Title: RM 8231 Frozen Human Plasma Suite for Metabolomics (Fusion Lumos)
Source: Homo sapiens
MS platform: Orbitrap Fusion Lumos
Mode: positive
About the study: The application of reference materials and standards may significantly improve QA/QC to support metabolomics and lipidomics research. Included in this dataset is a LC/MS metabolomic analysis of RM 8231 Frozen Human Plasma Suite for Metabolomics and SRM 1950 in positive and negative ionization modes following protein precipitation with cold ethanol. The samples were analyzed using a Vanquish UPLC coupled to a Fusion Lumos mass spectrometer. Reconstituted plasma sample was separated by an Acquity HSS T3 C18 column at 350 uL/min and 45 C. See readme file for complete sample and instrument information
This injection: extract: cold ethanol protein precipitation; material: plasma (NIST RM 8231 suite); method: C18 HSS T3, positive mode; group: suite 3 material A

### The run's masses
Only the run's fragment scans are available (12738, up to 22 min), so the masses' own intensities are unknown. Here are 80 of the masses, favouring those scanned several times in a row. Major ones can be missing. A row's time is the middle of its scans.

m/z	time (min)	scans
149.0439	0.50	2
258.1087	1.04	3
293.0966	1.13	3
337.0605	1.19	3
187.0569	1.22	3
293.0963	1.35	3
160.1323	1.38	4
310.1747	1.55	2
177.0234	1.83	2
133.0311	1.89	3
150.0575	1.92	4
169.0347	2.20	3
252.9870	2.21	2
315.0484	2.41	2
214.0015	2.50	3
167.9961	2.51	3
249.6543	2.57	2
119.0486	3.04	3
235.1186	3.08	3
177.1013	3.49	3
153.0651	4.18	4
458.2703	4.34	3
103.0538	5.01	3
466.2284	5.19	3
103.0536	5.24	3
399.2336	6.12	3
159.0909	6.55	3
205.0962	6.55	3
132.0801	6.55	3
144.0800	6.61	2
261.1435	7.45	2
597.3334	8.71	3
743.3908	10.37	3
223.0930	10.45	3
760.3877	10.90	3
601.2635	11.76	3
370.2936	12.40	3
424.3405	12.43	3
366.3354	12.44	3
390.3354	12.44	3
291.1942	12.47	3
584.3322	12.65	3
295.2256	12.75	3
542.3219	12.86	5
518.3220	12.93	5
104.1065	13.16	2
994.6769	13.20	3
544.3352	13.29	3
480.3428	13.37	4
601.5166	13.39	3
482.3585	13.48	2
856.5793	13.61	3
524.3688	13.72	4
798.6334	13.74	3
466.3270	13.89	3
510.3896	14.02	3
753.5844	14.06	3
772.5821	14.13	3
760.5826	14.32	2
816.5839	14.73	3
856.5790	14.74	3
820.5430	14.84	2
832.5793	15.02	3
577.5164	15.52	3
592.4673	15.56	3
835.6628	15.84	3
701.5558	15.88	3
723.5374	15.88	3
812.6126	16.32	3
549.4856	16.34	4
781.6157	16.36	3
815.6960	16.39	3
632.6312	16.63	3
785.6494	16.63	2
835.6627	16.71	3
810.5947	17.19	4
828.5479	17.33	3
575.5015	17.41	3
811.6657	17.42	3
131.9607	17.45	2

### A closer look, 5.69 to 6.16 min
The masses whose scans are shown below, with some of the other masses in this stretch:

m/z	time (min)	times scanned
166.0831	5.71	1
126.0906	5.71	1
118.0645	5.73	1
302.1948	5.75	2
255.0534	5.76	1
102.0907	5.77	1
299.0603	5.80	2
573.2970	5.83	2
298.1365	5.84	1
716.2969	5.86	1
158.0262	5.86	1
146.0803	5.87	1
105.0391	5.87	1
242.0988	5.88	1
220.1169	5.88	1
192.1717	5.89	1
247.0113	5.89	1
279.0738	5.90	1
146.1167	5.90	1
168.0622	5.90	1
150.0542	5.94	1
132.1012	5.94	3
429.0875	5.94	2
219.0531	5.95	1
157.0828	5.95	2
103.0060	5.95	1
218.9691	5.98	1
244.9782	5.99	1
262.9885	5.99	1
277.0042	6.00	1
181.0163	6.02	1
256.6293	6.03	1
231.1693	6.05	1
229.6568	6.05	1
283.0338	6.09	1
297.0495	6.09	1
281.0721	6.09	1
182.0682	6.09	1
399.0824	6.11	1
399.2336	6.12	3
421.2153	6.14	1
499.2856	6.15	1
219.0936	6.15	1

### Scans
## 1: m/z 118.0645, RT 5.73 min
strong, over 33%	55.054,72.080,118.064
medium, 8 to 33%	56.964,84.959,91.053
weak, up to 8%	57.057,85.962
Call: Ion formula probably C8H8N+. Much of the strong signal is not assigned to this ion.

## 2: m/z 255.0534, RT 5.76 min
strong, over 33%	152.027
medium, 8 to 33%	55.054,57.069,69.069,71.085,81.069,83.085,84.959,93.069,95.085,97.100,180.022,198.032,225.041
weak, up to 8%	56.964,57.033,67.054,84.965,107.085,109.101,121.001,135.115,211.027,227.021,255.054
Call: Formula candidates: C9H11N4O3S+, score 0.82. The first would be C9H10N4O3S as [M+H]+. If C9H11N4O3S+: peaks explained: 227.021 C7H7N4O3S+, 225.041 C8H9N4O2S+, 211.027 C7H7N4O2S+, 198.032 C7H8N3O2S+, 180.022 C7H6N3OS+, 152.027 C6H6N3S+, 95.085 C7H11+, 93.069 C7H9+, 83.085 C6H11+, 81.069 C6H9+, 69.069 C5H9+, 67.054 C5H7+, 57.033 C3H5O+, 55.054 C4H7+. Neutral losses: C2H5NO2 to 180.022.

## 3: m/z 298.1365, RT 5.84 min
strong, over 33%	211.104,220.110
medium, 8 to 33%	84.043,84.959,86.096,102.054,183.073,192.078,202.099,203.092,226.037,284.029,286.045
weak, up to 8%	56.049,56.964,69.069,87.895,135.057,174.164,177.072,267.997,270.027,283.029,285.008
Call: Low-mass fragments fit 102.054 C4H8NO2+, 86.096 C5H12N+, 84.043 C4H6NO+, 69.069 C5H9+, 56.049 C3H6N+.

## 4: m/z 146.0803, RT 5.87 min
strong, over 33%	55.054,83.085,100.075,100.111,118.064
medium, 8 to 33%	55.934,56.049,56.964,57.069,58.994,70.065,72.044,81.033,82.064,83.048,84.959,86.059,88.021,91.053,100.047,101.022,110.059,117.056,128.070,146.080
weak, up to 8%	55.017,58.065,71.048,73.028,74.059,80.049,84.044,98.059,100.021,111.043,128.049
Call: The ion is C6H12NO3+. A better scan would help confirm this.
Peak assignments:
- 55.017 = C3H3O+ (loss of C3H9NO2)
- 55.054 = C4H7+ (loss of C2H5NO3)
- 56.049 = C3H6N+ (loss of C3H6O3)
- 57.069 = C4H9+ (loss of C2H3NO3)
- 58.065 = C3H8N+ (loss of C3H4O3)
- 70.065 = C4H8N+ (loss of C2H4O3)
- 71.048 = C4H7O+ (loss of C2H5NO2)
- 72.044 = C3H6NO+ (loss of C3H6O2)
- 73.028 = C3H5O2+ (loss of C3H7NO)
- 74.059 = C3H8NO+ (loss of C3H4O2)
- 80.049 = C5H6N+
- 81.033 = C5H5O+
- 82.064 = C5H8N+ (loss of CH2O2 + H2O)
- 83.048 = C5H7O+ (loss of CH5NO2)
- 84.044 = C4H6NO+ (loss of C2H6O2)
- 86.059 = C4H8NO+ (loss of C2H4O2)
- 98.059 = C5H8NO+ (loss of CH4O2)
- 100.075 = C5H10NO+ (loss of CH2O2)
- 101.022 = C4H5O3+ (loss of C2H7N)
- 110.059 = C6H8NO+ (loss of 2 H2O)
- 111.043 = C6H7O2+ (loss of H2O + NH3)
- 128.070 = C6H10NO2+ (loss of H2O)
- 146.080 = precursor

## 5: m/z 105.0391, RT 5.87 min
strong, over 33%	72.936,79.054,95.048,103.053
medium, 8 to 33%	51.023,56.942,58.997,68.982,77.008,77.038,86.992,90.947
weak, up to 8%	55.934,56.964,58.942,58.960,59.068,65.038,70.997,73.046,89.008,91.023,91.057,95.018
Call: Neutral losses: C2H4 to 77.008, C2H6O to 58.997.

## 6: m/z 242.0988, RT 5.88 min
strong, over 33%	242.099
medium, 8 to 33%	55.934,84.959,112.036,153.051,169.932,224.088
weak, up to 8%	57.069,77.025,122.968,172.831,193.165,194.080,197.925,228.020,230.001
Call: [M+Na]+ of C9H17NO5, probably pantothenic acid, CC(C)(CO)C(O)C(=O)NCCC(=O)O.

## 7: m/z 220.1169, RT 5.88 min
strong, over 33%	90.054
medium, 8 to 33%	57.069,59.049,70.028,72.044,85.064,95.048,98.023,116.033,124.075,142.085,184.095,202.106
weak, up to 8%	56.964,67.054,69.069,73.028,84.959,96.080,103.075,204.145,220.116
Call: Appears at about the same time as scan 6, and together they fit one molecule, C9H17NO5, as [M+Na]+ there and [M+H]+ here. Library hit: pantothenic acid; C9H17NO5; [M+H]+; CC(C)(CO)C(O)C(=O)NCCC(=O)O. Belongs to Organic oxygen compounds > Organooxygen compounds.
Peak assignments:
- 57.069 = C4H9+ (loss of C5H9NO5)
- 59.049 = C3H7O+ (loss of C6H11NO4)
- 67.054 = C5H7+ (loss of C4H11NO5)
- 69.069 = C5H9+ (loss of C4H9NO5)
- 70.028 = C3H4NO+ (loss of C6H14O4)
- 72.044 = C3H6NO+ (loss of C6H12O4)
- 73.028 = C3H5O2+ (loss of C6H13NO3)
- 85.064 = C5H9O+ (loss of C4H9NO4)
- 90.054 = C3H8NO2+ (loss of C6H10O3)
- 95.048 = C6H7O+
- 96.080 = C6H10N+ (loss of C3H8O5)
- 98.023 = C4H4NO2+
- 103.075 = C5H11O2+ (*C(O)C(C)(C)CO)
- 116.033 = C4H6NO3+ (*C(=O)NCCC(=O)O)
- 124.075 = C7H10NO+
- 142.085 = C7H12NO2+ (loss of C2H6O3)
- 184.095 = C9H14NO3+ (loss of 2 H2O)
- 202.106 = C9H16NO4+ (loss of H2O)
- 220.116 = precursor

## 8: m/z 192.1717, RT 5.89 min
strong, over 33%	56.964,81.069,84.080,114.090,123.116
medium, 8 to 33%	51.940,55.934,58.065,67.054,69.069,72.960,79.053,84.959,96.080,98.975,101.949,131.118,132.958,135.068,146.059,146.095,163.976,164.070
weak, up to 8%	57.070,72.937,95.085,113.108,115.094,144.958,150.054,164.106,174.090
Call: Low-mass fragments fit 84.080 C5H10N+, 69.069 C5H9+, 58.065 C3H8N+, 57.070 C4H9+.

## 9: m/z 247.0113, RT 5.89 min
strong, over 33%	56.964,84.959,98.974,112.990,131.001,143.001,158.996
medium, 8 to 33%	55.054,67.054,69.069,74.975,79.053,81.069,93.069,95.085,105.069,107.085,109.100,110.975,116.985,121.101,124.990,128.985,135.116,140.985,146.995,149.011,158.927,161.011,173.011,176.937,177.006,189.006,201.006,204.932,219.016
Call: Reads as calcium adduct ion (CaC7H11O7+).

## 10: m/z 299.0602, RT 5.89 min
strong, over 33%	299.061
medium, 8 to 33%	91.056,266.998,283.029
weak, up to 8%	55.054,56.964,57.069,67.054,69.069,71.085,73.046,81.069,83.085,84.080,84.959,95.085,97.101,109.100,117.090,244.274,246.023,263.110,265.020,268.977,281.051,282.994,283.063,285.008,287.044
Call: Low-mass fragments fit 95.085 C7H11+, 81.069 C6H9+, 71.085 C5H11+, 69.069 C5H9+, 57.069 C4H9+, 55.054 C4H7+.

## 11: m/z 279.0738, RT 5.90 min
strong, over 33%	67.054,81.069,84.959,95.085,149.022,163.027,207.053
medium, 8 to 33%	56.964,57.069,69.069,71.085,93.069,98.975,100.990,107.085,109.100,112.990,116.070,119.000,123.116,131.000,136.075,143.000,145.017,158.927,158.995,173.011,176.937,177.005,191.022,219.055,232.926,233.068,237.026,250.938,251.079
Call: Reads as calcium adduct ion (CaC9H19O7+).

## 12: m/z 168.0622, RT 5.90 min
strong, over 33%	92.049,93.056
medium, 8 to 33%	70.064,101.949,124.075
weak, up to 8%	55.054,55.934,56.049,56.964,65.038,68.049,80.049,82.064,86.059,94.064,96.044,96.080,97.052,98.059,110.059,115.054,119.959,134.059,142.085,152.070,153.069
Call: Ion formula probably C6H11NNaO3+.
Peak assignments:
- 65.038 = C5H5+
- 70.064 = C4H8N+ (loss of C2H3NaO3)
- 80.049 = C5H6N+
- 82.064 = C5H8N+ (loss of CH3NaO3)
- 92.049 = C6H6N+
- 93.056 = C6H7N+•
- 96.044 = C5H6NO+
- 98.059 = C5H8NO+ (loss of CH3NaO2)
- 110.059 = C6H8NO+
Structure candidates for C6H11NO3 [M+Na]+, most likely first:
- 0.11 4-acetamidobutanoate, CC(=O)NCCCC(=O)O
- 0.03 O=C(O)C1CCC(O)CN1
- 0.86 none of these

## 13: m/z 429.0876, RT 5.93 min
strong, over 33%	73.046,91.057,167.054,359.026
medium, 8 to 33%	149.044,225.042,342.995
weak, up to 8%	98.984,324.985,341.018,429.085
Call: Likely siloxane background ion.

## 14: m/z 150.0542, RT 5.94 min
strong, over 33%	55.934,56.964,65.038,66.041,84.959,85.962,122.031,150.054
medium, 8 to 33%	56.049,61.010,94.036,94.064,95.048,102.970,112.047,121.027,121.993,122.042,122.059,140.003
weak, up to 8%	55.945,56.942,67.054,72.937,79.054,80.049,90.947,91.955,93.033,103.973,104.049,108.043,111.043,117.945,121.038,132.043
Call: Ion formula probably C8H8NO2+. Much of the strong signal is not assigned to this ion.

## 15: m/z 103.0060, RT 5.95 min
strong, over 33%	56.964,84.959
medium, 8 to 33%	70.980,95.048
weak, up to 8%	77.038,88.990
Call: Likely inorganic or metal-containing ion.

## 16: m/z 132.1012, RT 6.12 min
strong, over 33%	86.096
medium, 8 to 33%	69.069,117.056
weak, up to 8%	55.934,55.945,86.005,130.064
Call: [M+H]+ of C6H13NO2; a weak lead is Isoleucine, CCC(C)C(N)C(=O)O or something close to it. Likely class: Carboxylic acids and derivatives.
Peak assignments:
- 69.069 = C5H9+ (loss of CH5NO2)
- 86.096 = C5H12N+ (loss of CH2O2)

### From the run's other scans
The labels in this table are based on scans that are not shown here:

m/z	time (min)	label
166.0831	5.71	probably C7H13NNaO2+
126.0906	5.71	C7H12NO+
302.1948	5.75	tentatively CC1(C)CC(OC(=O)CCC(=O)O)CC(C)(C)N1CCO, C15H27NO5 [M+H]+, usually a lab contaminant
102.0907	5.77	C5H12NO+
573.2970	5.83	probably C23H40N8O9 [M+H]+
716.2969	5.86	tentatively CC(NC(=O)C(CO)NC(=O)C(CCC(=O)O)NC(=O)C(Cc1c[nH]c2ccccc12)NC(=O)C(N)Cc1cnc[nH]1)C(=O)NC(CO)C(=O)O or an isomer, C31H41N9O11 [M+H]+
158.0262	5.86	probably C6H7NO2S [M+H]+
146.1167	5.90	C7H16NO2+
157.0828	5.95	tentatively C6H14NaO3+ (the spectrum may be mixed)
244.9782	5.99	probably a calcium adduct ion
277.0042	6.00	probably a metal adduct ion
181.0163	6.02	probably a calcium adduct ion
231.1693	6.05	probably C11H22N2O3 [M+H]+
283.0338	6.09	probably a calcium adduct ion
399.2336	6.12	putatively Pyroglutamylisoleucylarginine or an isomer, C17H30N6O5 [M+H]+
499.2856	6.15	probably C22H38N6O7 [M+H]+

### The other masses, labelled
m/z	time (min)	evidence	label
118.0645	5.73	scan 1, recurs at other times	tentatively C8H8N+ (the spectrum may be mixed) (perhaps background, or a peak's tail)
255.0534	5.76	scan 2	unknown
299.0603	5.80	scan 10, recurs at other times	unknown (perhaps background, or a peak's tail)
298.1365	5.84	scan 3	unknown
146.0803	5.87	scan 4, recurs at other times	probably C6H12NO3+ (perhaps background, or a peak's tail)
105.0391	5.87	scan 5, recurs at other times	unknown (perhaps background, or a peak's tail)
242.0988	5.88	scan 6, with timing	probably [M+Na]+ of the molecule that gives 220.1169 (putatively pantothenic acid)
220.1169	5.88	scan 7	putatively pantothenic acid, C9H17NO5 [M+H]+
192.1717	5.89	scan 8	unknown
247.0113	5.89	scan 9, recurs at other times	probably a calcium adduct ion (perhaps background, or a peak's tail)
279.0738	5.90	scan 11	probably a calcium adduct ion
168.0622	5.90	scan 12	tentatively C6H11NNaO3+
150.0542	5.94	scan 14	tentatively C8H8NO2+ (the spectrum may be mixed)
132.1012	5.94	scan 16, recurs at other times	tentatively Isoleucine or an isomer, C6H13NO2 [M+H]+ (perhaps background, or a peak's tail)
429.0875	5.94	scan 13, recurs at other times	probably a siloxane background ion (perhaps background, or a peak's tail)
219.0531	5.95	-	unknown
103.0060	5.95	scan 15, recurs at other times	probably an inorganic or metal-containing ion (perhaps background, or a peak's tail)
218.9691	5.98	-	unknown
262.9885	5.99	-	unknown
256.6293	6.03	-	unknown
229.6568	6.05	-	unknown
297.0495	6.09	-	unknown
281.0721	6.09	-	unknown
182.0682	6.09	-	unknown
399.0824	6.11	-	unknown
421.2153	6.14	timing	probably [M+Na]+ of the molecule that gives 399.2336 (putatively Pyroglutamylisoleucylarginine or an isomer)
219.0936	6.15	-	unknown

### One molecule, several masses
- At 5.88 min, 2 masses probably come from one molecule, putatively pantothenic acid (C9H17NO5): 220.1169 [M+H]+ and 242.0988 [M+Na]+.
- At 6.12 min, 2 masses probably come from one molecule, putatively Pyroglutamylisoleucylarginine or an isomer (C17H30N6O5): 399.2336 [M+H]+ and 421.2153 [M+Na]+.